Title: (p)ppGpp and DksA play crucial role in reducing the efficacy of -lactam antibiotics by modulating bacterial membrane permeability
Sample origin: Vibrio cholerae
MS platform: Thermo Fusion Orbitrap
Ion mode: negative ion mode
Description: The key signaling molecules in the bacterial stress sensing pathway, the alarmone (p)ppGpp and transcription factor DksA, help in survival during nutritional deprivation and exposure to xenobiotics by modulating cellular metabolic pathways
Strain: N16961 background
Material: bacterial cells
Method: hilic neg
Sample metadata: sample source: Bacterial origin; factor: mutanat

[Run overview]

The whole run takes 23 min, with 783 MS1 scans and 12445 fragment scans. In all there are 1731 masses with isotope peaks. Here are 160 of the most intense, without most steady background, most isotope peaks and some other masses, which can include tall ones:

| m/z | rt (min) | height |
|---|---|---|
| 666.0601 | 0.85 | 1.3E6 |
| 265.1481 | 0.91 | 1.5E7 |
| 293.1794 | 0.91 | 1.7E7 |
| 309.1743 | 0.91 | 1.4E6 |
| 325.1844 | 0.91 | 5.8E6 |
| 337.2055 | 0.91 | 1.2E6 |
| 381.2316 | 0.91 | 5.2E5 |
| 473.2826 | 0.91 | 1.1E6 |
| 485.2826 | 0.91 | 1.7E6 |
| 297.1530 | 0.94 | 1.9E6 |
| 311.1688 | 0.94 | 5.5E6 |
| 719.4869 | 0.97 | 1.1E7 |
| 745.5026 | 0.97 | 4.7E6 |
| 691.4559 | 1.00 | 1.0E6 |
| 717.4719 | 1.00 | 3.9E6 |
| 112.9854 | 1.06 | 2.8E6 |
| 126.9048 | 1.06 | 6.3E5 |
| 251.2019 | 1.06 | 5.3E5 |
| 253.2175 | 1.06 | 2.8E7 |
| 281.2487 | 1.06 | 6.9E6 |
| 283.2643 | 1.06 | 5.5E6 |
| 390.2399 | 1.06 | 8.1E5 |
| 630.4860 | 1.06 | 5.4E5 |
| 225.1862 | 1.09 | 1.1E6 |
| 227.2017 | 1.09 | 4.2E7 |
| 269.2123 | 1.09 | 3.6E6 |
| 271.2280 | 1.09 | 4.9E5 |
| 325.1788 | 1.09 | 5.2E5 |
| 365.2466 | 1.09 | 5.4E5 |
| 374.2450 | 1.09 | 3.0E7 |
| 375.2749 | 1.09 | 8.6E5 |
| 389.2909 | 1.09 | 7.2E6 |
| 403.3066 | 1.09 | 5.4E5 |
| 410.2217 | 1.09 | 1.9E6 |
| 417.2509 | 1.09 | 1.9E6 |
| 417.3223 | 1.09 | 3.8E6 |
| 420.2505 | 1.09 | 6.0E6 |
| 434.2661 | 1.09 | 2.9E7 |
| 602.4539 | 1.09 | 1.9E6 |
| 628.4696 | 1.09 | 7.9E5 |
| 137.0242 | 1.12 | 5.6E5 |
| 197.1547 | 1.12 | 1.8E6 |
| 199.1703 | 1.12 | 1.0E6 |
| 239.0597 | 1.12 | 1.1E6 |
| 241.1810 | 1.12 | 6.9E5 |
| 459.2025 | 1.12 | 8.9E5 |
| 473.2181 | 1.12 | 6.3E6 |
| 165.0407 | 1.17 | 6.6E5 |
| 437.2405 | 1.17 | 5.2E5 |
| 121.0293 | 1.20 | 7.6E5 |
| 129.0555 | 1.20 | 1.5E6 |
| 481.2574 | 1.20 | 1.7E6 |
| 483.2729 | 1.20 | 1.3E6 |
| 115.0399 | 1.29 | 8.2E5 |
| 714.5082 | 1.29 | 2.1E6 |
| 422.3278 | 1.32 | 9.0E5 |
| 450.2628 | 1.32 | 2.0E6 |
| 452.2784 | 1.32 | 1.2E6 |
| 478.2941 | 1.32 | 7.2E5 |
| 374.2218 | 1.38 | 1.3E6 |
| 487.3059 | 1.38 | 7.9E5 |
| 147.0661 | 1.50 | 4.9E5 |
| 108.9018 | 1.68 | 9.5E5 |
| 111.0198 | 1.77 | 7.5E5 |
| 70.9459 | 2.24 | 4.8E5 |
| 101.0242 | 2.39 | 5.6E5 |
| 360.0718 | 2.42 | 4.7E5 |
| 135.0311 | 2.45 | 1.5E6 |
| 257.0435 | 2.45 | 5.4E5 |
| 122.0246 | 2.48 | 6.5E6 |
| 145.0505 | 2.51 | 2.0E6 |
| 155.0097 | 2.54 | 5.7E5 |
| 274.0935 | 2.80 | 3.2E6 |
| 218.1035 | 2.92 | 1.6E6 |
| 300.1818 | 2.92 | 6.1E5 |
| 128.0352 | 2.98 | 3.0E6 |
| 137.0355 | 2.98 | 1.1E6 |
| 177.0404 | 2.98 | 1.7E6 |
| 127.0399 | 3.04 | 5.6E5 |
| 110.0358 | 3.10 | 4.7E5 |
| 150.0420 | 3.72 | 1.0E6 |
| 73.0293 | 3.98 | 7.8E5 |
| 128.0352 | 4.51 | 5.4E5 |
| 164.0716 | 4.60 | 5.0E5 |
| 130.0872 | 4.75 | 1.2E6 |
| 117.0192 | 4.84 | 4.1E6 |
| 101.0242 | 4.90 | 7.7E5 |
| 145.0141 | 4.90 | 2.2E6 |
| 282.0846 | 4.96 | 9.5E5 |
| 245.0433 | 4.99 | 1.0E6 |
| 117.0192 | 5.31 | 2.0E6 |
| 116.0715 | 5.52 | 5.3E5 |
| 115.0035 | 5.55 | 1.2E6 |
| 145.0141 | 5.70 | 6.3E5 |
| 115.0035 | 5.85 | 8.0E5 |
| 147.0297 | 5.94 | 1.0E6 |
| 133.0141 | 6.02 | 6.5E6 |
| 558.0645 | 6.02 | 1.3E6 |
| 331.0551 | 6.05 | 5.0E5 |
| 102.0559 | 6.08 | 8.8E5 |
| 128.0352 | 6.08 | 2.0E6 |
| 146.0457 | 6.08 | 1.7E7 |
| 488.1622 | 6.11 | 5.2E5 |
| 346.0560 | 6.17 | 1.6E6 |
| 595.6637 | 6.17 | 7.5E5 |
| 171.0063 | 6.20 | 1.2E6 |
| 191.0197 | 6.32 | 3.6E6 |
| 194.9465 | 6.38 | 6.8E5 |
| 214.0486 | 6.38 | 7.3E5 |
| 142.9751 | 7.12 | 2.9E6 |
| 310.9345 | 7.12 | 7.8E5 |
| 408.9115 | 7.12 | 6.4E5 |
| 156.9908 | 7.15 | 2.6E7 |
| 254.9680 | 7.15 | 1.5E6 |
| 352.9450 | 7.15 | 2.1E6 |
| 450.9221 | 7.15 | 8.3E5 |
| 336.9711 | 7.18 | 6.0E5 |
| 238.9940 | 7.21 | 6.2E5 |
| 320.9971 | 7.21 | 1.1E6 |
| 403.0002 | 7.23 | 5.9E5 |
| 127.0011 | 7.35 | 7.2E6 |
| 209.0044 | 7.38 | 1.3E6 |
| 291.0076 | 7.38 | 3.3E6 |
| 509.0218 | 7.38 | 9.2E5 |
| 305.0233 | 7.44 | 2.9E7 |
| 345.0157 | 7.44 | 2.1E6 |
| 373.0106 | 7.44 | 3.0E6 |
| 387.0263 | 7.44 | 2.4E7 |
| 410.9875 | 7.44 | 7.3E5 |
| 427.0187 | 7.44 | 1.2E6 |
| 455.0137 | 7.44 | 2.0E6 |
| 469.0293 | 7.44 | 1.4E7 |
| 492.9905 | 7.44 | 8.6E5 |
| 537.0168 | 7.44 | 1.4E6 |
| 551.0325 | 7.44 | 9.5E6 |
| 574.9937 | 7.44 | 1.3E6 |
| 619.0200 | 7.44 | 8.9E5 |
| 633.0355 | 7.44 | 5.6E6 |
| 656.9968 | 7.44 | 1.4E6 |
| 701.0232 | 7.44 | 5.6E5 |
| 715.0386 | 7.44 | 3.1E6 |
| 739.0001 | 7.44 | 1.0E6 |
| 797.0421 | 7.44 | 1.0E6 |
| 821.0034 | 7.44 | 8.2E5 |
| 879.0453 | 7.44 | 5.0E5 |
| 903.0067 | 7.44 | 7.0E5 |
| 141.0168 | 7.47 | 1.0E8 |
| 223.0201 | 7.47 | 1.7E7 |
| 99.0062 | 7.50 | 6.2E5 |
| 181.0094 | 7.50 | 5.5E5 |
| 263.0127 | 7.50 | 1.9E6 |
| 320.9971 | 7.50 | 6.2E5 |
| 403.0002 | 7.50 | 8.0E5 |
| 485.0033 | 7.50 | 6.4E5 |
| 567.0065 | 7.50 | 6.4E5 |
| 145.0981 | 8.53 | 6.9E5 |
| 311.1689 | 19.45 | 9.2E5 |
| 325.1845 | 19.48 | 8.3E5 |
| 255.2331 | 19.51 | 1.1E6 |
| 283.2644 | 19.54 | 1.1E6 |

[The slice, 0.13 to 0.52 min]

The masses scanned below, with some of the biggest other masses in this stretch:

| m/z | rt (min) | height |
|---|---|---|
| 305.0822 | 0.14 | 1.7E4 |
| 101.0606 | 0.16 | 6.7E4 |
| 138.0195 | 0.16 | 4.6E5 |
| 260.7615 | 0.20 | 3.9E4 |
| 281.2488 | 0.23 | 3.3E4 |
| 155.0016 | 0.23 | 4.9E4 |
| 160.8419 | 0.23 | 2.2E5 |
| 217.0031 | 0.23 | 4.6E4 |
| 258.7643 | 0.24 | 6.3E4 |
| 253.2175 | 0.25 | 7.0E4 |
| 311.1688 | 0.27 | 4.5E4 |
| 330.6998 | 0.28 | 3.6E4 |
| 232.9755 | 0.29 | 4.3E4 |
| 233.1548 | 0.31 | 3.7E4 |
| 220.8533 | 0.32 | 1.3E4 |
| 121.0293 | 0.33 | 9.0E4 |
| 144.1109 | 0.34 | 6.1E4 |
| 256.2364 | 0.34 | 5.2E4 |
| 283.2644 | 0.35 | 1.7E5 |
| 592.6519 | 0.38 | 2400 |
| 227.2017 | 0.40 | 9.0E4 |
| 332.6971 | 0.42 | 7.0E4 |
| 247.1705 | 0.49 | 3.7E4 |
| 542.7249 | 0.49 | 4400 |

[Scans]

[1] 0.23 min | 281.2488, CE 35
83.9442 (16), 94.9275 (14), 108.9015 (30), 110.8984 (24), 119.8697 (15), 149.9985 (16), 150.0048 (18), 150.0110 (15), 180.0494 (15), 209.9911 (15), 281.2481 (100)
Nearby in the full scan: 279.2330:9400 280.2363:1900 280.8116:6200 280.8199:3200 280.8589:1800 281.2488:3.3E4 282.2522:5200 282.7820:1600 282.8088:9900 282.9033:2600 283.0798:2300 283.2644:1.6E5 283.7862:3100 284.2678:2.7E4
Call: Ion formula probably C18H33O2-. Much of the strong signal is not assigned to this ion.

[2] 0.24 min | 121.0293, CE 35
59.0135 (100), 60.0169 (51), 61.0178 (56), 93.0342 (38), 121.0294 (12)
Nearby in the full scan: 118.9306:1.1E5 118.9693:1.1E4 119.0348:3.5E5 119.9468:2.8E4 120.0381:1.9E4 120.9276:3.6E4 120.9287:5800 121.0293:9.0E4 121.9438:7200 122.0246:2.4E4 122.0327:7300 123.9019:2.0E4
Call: C7H5O2-; most likely C7H6O2 as [M-H]-. No structure assigned.

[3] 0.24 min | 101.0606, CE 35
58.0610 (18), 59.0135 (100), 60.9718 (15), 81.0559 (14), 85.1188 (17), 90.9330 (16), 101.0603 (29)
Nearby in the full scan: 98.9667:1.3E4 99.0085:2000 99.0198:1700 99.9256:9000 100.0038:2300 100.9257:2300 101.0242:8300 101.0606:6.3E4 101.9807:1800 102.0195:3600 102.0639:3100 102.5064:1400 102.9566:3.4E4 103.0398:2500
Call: C5H9O2-; most likely C5H10O2 as [M-H]-. No structure assigned. A better scan would help confirm this.
Annotated peaks: 59.0135: C2H3O2-; 101.0603: precursor

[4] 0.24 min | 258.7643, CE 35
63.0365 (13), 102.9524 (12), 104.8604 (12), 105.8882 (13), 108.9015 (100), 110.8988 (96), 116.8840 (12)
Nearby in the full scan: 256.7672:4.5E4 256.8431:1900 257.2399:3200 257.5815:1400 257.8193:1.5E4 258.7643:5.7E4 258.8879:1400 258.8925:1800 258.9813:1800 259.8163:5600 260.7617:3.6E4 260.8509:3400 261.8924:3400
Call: Likely inorganic or metal-containing ion.

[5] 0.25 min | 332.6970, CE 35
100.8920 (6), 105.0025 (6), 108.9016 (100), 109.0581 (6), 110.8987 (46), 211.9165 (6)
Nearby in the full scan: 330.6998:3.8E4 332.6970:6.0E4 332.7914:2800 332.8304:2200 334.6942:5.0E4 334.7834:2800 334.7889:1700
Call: Likely inorganic or metal-containing ion.

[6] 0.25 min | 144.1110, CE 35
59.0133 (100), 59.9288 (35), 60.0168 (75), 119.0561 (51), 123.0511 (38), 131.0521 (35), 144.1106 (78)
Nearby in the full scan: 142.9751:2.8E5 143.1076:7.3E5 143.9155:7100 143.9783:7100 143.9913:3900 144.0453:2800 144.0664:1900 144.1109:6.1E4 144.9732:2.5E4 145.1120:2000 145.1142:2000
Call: Composition C8H15O2-; not identified further. What was isolated is the M+1 isotope of that ion.

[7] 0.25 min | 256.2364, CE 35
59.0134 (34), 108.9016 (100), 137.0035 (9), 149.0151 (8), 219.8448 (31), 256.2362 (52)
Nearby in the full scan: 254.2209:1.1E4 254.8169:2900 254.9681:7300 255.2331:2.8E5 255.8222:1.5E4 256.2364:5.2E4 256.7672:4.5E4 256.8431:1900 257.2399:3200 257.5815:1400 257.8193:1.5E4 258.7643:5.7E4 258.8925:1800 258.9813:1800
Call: Composition C16H31O2-; not identified further. What was isolated is the M+1 isotope of that ion. The spectrum may be mixed.

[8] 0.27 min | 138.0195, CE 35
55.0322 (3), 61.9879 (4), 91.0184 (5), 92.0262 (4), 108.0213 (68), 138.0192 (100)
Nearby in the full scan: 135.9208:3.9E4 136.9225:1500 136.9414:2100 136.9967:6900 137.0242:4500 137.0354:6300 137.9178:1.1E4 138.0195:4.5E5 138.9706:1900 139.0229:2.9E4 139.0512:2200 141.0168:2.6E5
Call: C6H4NO3-; most likely C6H5NO3 as [M-H]-. No structure assigned.

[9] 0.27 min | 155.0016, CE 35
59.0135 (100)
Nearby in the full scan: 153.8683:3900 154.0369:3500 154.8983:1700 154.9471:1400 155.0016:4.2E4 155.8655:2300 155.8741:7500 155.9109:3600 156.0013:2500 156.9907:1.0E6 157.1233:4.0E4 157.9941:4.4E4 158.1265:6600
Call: Ion formula probably C3H7O5S-. This spectrum alone may not be enough to confirm it.
Structure candidates for C3H8O5S [M-H]-, most likely first: LLQ, O=S(=O)(O)CC(O)CO, p=45%; 2,2-dihydroxypropane-1-sulfonic acid, CC(O)(O)CS(=O)(=O)O, p=3%; other, p=52%
Annotated peaks: 59.0135: C2H3O2-

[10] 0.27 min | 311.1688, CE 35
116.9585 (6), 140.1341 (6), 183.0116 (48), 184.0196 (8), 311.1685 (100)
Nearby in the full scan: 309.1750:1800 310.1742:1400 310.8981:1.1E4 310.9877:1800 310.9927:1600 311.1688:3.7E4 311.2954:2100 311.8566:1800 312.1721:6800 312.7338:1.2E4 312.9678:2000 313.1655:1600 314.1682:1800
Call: C17H27O3S-; most likely C17H28O3S as [M-H]-. No structure assigned. Likely class: Benzene and substituted derivatives.
Structure candidates for C17H28O3S [M-H]-, most likely first: 4-undecan-3-ylbenzenesulfonic acid, CCCCCCCCC(CC)c1ccc(S(=O)(=O)O)cc1, p=18%; 4-undecylbenzenesulfonic acid, CCCCCCCCCCCc1ccc(S(=O)(=O)O)cc1, p=10%; C11-LAS, CCCCCCC(CCCC)c1ccc(S(=O)(=O)O)cc1, p=7%; 4-undecan-2-ylbenzenesulfonic acid, CCCCCCCCCC(C)c1ccc(S(=O)(=O)O)cc1, p=4%; other, p=61%
Annotated peaks: 183.0116: C8H7O3S-; 184.0196: C8H8O3S-•; 311.1685: precursor

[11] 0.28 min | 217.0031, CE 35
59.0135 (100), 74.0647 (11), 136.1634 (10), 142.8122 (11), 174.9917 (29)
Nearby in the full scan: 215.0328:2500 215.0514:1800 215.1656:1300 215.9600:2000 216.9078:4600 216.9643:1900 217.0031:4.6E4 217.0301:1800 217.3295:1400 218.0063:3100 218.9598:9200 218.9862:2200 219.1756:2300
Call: Losses from the precursor: C2H2O to 174.9917.

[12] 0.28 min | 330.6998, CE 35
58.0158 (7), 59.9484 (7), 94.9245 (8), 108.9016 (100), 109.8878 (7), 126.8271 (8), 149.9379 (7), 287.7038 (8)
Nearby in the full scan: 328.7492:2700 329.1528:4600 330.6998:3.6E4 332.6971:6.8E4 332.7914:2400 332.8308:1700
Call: Likely inorganic or metal-containing ion.

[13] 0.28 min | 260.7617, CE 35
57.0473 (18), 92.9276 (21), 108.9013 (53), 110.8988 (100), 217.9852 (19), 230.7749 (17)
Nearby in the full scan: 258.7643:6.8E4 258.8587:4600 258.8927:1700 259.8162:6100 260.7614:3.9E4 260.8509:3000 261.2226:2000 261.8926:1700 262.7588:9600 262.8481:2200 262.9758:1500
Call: Likely inorganic or metal-containing ion. A better scan would help confirm this.

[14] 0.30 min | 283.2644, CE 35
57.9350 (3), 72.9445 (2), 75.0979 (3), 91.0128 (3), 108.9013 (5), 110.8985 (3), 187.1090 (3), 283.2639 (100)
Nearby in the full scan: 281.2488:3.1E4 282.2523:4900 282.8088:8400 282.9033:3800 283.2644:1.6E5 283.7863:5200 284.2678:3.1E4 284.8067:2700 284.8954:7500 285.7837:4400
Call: Ion formula probably C18H35O2-.

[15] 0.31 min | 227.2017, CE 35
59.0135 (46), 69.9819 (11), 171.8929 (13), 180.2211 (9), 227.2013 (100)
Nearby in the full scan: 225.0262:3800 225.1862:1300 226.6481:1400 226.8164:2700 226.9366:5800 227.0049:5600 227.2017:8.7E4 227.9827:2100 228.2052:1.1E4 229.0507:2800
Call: C14H27O2-; most likely C14H28O2 as [M-H]-. No structure assigned.
Structure candidates for C14H28O2 [M-H]-, most likely first: Dodecyl acetate, CCCCCCCCCCCCOC(C)=O, p=23%; other, p=77%
Annotated peaks: 59.0135: C2H3O2-; 227.2013: precursor

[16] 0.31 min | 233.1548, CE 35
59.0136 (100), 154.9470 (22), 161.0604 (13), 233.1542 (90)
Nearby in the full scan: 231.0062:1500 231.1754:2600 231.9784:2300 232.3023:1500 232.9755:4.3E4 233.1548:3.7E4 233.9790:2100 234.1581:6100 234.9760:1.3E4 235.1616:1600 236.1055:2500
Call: C15H21O2-; most likely C15H22O2 as [M-H]-. No structure assigned. The spectrum may be mixed.
Annotated peaks: 59.0136: C2H3O2-; 161.0604: C10H9O2-; 233.1542: precursor

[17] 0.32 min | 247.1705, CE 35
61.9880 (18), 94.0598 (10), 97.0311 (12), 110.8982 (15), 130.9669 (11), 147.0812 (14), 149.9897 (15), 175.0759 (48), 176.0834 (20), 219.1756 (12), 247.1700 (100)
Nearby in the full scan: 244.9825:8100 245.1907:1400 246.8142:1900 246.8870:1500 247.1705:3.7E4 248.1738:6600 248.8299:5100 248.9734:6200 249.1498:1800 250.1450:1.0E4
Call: Composition C16H23O2-; not identified further.
Annotated peaks: 147.0812: C10H11O-; 175.0759: C11H11O2-; 176.0834: C11H12O2-•; 219.1756: C15H23O-; 247.1700: precursor

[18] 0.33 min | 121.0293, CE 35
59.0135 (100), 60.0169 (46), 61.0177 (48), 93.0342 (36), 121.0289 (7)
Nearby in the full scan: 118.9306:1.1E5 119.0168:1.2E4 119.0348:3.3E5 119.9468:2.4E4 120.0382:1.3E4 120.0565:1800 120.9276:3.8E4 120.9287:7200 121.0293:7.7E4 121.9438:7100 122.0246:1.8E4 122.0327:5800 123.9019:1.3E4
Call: C7H5O2-; most likely C7H6O2 as [M-H]-. No structure assigned.

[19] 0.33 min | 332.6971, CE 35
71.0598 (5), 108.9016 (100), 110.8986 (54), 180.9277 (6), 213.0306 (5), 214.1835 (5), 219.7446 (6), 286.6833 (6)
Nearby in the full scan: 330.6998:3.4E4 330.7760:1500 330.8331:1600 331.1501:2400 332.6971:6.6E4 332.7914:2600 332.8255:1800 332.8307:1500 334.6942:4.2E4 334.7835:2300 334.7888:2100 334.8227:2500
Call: Likely inorganic or metal-containing ion.

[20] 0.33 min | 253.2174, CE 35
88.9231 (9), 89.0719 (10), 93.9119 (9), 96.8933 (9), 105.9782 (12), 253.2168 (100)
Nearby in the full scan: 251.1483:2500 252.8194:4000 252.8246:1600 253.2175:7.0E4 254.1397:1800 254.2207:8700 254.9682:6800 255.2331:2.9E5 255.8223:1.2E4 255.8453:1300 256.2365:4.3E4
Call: Ion formula probably C16H29O2-.

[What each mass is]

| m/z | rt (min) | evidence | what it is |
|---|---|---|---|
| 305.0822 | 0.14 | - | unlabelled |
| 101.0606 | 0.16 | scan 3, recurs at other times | probably C5H10O2 [M-H]- (perhaps background, or a peak's tail) |
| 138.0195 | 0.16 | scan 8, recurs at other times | probably C6H5NO3 [M-H]- (perhaps background, or a peak's tail) |
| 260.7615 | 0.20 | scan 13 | probably an inorganic or metal-containing ion |
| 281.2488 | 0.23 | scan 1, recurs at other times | tentatively C18H33O2- (the spectrum may be mixed) (perhaps background, or a peak's tail) |
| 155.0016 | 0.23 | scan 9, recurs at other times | tentatively C3H7O5S- (perhaps background, or a peak's tail) |
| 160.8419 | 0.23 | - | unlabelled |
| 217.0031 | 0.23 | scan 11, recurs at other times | unlabelled (perhaps background, or a peak's tail) |
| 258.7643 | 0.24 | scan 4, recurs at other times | probably an inorganic or metal-containing ion (perhaps background, or a peak's tail) |
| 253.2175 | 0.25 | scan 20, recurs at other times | tentatively C16H29O2- (perhaps background, or a peak's tail) |
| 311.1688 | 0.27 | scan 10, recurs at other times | probably C17H28O3S [M-H]- (perhaps background, or a peak's tail) |
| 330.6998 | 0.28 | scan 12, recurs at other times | probably an inorganic or metal-containing ion (perhaps background, or a peak's tail) |
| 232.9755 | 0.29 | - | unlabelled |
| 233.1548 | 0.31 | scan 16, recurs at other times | probably C15H22O2 [M-H]- (the spectrum may be mixed) (perhaps background, or a peak's tail) |
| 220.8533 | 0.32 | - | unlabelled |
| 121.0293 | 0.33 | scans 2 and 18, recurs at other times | probably C7H6O2 [M-H]- (perhaps background, or a peak's tail) |
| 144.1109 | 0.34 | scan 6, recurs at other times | perhaps an isotope peak of C8H15O2- (perhaps background, or a peak's tail) |
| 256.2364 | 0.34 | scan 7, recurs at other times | perhaps an isotope peak of C16H31O2- (perhaps background, or a peak's tail) |
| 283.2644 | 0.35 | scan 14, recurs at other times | tentatively C18H35O2- (perhaps background, or a peak's tail) |
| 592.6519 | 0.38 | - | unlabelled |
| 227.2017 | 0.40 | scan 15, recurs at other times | probably C14H28O2 [M-H]- (perhaps background, or a peak's tail) |
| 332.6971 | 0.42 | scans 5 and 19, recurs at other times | probably an inorganic or metal-containing ion (perhaps background, or a peak's tail) |
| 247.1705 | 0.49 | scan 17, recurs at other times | C16H23O2- (perhaps background, or a peak's tail) |
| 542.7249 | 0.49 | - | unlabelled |